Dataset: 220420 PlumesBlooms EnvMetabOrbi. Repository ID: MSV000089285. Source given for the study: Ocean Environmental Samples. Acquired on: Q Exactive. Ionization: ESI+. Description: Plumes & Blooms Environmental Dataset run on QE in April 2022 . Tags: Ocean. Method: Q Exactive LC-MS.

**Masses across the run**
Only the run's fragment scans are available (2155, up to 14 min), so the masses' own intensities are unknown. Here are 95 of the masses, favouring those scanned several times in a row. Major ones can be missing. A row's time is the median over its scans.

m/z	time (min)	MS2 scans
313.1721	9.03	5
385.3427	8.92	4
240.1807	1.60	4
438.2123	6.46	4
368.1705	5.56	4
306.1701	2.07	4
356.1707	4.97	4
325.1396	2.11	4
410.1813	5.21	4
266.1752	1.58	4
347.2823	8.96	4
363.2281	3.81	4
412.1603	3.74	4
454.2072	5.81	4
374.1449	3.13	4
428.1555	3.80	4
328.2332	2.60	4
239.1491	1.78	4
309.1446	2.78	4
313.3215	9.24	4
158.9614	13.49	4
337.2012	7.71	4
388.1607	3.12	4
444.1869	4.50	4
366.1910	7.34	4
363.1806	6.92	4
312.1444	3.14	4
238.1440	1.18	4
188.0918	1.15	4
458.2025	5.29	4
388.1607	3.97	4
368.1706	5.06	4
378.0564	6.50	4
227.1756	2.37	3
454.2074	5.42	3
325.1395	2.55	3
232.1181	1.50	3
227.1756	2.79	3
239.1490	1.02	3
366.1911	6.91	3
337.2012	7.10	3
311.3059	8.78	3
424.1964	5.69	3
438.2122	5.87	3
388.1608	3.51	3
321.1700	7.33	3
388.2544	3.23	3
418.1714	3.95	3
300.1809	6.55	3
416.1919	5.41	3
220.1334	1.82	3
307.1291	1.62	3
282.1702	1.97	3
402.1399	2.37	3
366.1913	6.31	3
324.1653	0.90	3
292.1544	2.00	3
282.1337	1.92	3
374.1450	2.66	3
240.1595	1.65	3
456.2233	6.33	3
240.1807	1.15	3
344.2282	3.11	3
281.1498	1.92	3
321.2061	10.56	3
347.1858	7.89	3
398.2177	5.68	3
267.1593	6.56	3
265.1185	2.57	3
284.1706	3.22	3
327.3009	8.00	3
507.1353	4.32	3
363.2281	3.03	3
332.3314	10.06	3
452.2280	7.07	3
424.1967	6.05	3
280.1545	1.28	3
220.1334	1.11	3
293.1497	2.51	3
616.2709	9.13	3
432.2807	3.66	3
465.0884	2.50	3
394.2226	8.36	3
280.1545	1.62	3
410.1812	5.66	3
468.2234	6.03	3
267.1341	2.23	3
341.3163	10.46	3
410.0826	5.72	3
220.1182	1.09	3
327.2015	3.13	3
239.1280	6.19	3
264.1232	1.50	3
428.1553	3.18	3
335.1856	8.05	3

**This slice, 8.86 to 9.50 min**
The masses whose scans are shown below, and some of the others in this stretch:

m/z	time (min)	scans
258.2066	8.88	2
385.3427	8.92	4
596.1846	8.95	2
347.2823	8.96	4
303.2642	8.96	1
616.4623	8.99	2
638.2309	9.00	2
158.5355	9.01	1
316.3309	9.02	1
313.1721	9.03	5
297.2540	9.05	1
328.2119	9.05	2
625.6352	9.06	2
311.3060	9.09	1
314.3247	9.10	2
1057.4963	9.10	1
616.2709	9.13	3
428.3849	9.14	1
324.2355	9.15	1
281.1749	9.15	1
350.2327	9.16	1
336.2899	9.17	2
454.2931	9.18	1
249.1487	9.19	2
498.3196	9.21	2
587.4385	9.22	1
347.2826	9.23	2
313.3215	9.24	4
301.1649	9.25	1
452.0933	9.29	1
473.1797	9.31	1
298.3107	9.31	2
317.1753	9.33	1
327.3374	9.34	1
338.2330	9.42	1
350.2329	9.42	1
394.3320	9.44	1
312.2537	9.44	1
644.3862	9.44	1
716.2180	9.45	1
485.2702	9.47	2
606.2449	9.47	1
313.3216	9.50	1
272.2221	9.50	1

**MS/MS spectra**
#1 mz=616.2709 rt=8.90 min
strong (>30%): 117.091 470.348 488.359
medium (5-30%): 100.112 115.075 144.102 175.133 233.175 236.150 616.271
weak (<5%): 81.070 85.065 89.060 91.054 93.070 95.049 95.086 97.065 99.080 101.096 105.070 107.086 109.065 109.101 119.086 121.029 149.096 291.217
Fragments with one fitting formula: 144.102 C7H14NO2+, 117.091 C6H13O2+, 115.075 C6H11O2+, 100.112 C6H14N+.

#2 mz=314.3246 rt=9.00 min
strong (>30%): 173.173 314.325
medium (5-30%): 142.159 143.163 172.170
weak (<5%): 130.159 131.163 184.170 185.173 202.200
Ion C19H41N2O+, likely [M+H]+ of C19H40N2O; structure open. The selected precursor is its M+1 isotope peak.

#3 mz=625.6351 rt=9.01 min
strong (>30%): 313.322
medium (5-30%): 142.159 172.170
Tentative composition C38H81N4O2+.
Annotated peaks:
142.159 C9H20N+
172.170 C10H22NO+
313.322 C19H41N2O+

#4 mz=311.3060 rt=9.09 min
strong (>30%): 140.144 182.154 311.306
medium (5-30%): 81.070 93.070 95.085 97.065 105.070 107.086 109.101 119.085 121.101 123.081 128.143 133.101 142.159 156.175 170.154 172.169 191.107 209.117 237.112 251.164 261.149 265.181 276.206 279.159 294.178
Ion C19H39N2O+, likely [M+H]+ of C19H38N2O; structure open. A better scan would help confirm this.
Annotated peaks:
81.070 C6H9+
93.070 C7H9+
95.085 C7H11+
97.065 C6H9O+
105.070 C8H9+
107.086 C8H11+
109.101 C8H13+
119.085 C9H11+
121.101 C9H13+
123.081 C8H11O+
128.143 C8H18N+ (loss of C11H21NO)
133.101 C10H13+
140.144 C9H18N+ (loss of C10H21NO)
142.159 C9H20N+ (loss of C10H19NO)
156.175 C10H22N+ (loss of C9H17NO)
170.154 C10H20NO+ (loss of C9H19N)
172.169 C10H22NO+ (loss of C9H17N)
182.154 C11H20NO+ (loss of C8H19N)
311.306 C19H39N2O+ (precursor)

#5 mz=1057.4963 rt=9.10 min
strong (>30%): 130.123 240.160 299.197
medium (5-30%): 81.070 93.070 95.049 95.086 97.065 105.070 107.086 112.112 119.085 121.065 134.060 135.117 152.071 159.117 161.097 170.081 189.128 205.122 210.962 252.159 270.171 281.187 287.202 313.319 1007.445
Fragments with one fitting formula: 170.081 C8H12NO3+, 159.117 C12H15+, 152.071 C8H10NO2+, 135.117 C10H15+, 130.123 C7H16NO+, 121.065 C8H9O+, 119.085 C9H11+, 112.112 C7H14N+, 107.086 C8H11+, 105.070 C8H9+, 97.065 C6H9O+, 95.086 C7H11+, 95.049 C6H7O+, 93.070 C7H9+, 81.070 C6H9+.

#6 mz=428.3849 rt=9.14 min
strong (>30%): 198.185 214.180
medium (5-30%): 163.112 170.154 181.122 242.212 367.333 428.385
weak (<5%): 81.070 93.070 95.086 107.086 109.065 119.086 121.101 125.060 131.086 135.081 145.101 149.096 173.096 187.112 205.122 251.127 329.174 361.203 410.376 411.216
Ion C24H50N3O3+, likely [M+H]+ of C24H49N3O3; structure open.
Annotated peaks:
81.070 C6H9+
107.086 C8H11+
163.112 C11H15O+
170.154 C10H20NO+
181.122 C11H17O2+
198.185 C12H24NO+
214.180 C12H24NO2+
242.212 C14H28NO2+ (loss of C10H22N2O)
367.333 C22H43N2O2+ (loss of C2H7NO)
428.385 C24H50N3O3+ (precursor)

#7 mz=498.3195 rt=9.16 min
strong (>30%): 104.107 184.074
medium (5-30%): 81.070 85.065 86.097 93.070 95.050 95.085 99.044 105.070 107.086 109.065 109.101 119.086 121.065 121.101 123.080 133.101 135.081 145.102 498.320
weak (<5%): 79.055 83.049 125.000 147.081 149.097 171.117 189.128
The ion is C23H49NO8P+.
Annotated peaks:
79.055 C6H7+
81.070 C6H9+
83.049 C5H7O+
85.065 C5H9O+
86.097 C5H12N+
93.070 C7H9+
95.050 C6H7O+
95.085 C7H11+
99.044 C5H7O2+
104.107 C5H14NO+
105.070 C8H9+
107.086 C8H11+
109.065 C7H9O+
109.101 C8H13+
119.086 C9H11+
121.065 C8H9O+
121.101 C9H13+
123.080 C8H11O+
125.000 C2H6O4P+
133.101 C10H13+
135.081 C9H11O+
145.102 C11H13+
147.081 C10H11O+
149.097 C10H13O+
171.117 C13H15+
184.074 C5H15NO4P+
189.128 C13H17O+
498.320 C23H49NO8P+ (precursor)

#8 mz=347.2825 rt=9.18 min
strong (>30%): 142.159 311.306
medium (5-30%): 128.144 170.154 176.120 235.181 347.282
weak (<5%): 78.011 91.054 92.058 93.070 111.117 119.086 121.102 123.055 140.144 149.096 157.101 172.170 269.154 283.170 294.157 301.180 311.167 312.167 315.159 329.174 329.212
Neutral losses: HCl to 311.306. Fragments with one fitting formula: 170.154 C10H20NO+, 142.159 C9H20N+, 128.144 C8H18N+.

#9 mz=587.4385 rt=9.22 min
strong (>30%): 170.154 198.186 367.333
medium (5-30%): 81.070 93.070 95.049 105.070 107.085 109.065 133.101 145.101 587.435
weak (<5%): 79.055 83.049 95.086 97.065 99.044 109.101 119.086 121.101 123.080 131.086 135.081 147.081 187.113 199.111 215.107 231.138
Formula candidates: C30H59N4O7+, score 0.78. If C30H59N4O7+: peaks explained: 367.333 C22H43N2O2+, 198.186 C12H24NO+, 170.154 C10H20NO+, 145.101 C11H13+, 135.081 C9H11O+, 133.101 C10H13+, 123.080 C8H11O+, 119.086 C9H11+, 109.101 C8H13+, 109.065 C7H9O+, 107.085 C8H11+, 105.070 C8H9+, 99.044 C5H7O2+, 97.065 C6H9O+, 95.086 C7H11+, 95.049 C6H7O+, 93.070 C7H9+, 81.070 C6H9+, 79.055 C6H7+.

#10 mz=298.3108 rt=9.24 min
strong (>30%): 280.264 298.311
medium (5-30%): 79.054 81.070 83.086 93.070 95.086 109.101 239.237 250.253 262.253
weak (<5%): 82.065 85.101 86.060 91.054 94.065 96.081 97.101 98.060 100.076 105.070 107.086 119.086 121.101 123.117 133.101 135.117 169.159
Tentative composition C19H40NO+.

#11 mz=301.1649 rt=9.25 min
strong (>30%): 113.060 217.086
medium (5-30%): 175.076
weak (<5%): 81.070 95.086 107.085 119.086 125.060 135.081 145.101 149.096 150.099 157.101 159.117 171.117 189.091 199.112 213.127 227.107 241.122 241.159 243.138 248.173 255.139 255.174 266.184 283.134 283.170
The ion is C15H25O6+. Another ion of the same compound would help confirm this.
Annotated peaks:
113.060 C6H9O2+ (loss of C9H16O4)
217.086 C13H13O3+

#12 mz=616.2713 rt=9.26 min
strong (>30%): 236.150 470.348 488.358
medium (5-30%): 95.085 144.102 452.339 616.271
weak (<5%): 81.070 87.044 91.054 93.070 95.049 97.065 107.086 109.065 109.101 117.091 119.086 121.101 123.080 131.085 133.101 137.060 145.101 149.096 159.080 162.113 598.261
Fragments with one fitting formula: 144.102 C7H14NO2+, 95.085 C7H11+.

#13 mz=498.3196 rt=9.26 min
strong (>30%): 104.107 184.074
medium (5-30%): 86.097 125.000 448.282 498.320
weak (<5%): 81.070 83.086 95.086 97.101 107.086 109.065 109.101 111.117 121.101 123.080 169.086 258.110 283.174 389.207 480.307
Tentatively the lipid LPC 15:0;O (C23H48NO8P, [M+H]+).
Annotated peaks:
86.097 C5H12N+
104.107 C5H14NO+
125.000 C2H6O4P+
184.074 C5H15NO4P+
448.282 C22H43NO6P+
498.320 C23H49NO8P+ (precursor)

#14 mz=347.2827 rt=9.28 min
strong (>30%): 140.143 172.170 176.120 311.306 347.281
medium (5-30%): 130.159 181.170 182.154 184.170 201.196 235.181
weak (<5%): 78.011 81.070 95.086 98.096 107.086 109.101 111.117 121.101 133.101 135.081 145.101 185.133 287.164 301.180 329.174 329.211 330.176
Neutral losses: HCl to 311.306. Fragments with one fitting formula: 172.170 C10H22NO+, 140.143 C9H18N+, 130.159 C8H20N+.

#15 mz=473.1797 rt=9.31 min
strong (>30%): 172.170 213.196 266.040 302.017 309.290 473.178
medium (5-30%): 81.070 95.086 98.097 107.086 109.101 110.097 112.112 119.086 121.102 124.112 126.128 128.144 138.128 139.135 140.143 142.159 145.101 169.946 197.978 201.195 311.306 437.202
Fragments with one fitting formula: 172.170 C10H22NO+, 145.101 C11H13+, 142.159 C9H20N+, 140.143 C9H18N+, 138.128 C9H16N+, 128.144 C8H18N+, 126.128 C8H16N+, 124.112 C8H14N+, 121.102 C9H13+, 119.086 C9H11+, 112.112 C7H14N+, 110.097 C7H12N+, 109.101 C8H13+, 107.086 C8H11+, 98.097 C6H12N+, 95.086 C7H11+, 81.070 C6H9+.

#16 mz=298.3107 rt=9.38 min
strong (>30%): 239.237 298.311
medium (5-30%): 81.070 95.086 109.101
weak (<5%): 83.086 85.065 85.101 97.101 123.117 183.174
The ion is C19H40NO+.
Structure candidates for C19H40NO [M]+, most likely first:
trimethyl(5-oxohexadecyl)azanium, CCCCCCCCCCCC(=O)CCCC[N+](C)(C)C, p=50%
none of these, p=50%
Annotated peaks:
81.070 C6H9+
83.086 C6H11+
85.101 C6H13+
95.086 C7H11+
109.101 C8H13+
239.237 C16H31O+ (loss of C3H9N)
298.311 C19H40NO+ (precursor)

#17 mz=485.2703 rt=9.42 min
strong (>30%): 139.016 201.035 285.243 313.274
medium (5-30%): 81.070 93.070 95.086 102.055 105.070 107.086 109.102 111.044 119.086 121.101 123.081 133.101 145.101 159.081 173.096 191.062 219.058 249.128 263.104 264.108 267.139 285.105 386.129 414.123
Fragments with one fitting formula: 145.101 C11H13+, 133.101 C10H13+, 123.081 C8H11O+, 121.101 C9H13+, 119.086 C9H11+, 111.044 C6H7O2+, 109.102 C8H13+, 107.086 C8H11+, 105.070 C8H9+, 102.055 C4H8NO2+, 95.086 C7H11+, 93.070 C7H9+, 81.070 C6H9+.

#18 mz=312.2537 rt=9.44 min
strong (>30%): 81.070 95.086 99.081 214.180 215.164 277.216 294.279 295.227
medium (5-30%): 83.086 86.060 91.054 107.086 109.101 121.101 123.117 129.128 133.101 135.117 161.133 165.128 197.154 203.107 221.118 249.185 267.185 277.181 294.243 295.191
The ion is C18H34NO3+.
Annotated peaks:
81.070 C6H9+
83.086 C6H11+
91.054 C7H7+
95.086 C7H11+
99.081 C6H11O+
107.086 C8H11+
109.101 C8H13+
121.101 C9H13+ (loss of C9H21NO3)
123.117 C9H15+ (loss of C9H19NO3)
129.128 C8H17O+ (loss of C10H17NO2)
133.101 C10H13+
135.117 C10H15+ (loss of C8H19NO3)
161.133 C12H17+
165.128 C11H17O+ (loss of C7H17NO2)
197.154 C12H21O2+ (loss of C6H13NO)
214.180 C12H24NO2+ (loss of C6H10O)
215.164 C12H23O3+ (loss of C6H11N)
249.185 C16H25O2+
277.216 C18H29O2+ (loss of H2O + NH3)
294.243 C18H32NO2+ (loss of H2O)
295.227 C18H31O3+ (loss of NH3)

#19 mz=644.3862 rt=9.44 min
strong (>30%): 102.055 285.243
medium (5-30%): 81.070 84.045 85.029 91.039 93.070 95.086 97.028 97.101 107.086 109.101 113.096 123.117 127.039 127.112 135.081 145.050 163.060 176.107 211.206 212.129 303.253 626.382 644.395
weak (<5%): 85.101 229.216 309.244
The ion is C29H58NO14+. Likely class: Glycerolipids.
Annotated peaks:
81.070 C6H9+
85.029 C4H5O2+
85.101 C6H13+
91.039 C3H7O3+
93.070 C7H9+
95.086 C7H11+
97.028 C5H5O2+
97.101 C7H13+
107.086 C8H11+
109.101 C8H13+
113.096 C7H13O+
123.117 C9H15+
127.039 C6H7O3+
127.112 C8H15O+
135.081 C9H11O+
145.050 C6H9O4+
163.060 C6H11O5+
176.107 C11H14NO+
211.206 C14H27O+
212.129 C11H18NO3+
229.216 C14H29O2+
285.243 C17H33O3+
303.253 C17H35O4+

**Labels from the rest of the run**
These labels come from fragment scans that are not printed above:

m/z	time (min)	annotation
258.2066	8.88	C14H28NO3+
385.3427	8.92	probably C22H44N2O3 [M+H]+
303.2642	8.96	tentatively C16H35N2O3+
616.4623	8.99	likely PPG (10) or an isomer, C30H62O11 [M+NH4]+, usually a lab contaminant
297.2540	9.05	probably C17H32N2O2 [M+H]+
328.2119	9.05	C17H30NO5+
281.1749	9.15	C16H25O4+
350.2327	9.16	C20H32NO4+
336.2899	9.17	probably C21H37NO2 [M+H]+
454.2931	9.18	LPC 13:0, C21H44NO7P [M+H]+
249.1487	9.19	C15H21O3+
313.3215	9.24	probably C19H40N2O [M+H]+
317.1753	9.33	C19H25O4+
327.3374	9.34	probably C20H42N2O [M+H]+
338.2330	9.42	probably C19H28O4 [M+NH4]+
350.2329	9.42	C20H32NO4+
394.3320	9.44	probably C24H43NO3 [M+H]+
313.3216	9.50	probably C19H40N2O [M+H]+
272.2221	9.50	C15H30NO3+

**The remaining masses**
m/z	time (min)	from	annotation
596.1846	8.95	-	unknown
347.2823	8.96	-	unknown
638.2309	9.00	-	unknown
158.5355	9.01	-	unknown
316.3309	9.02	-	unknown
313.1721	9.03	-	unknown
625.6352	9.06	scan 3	tentatively C38H81N4O2+
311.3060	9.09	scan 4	probably C19H38N2O [M+H]+
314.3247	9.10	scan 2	perhaps an isotope peak of C19H41N2O+
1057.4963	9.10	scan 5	unknown
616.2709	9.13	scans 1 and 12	unknown
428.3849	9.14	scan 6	probably C24H49N3O3 [M+H]+
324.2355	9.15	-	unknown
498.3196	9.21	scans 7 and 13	tentatively LPC 15:0;O, C23H48NO8P [M+H]+
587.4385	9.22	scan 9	unknown
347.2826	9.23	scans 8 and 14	unknown
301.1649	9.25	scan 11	probably C15H25O6+
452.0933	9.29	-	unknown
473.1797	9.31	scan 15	unknown
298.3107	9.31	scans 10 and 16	tentatively C19H40NO+
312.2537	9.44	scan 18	C18H34NO3+, in a PEG-type series, so probably a contaminant
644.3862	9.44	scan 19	C29H58NO14+
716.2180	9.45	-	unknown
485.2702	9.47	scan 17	unknown
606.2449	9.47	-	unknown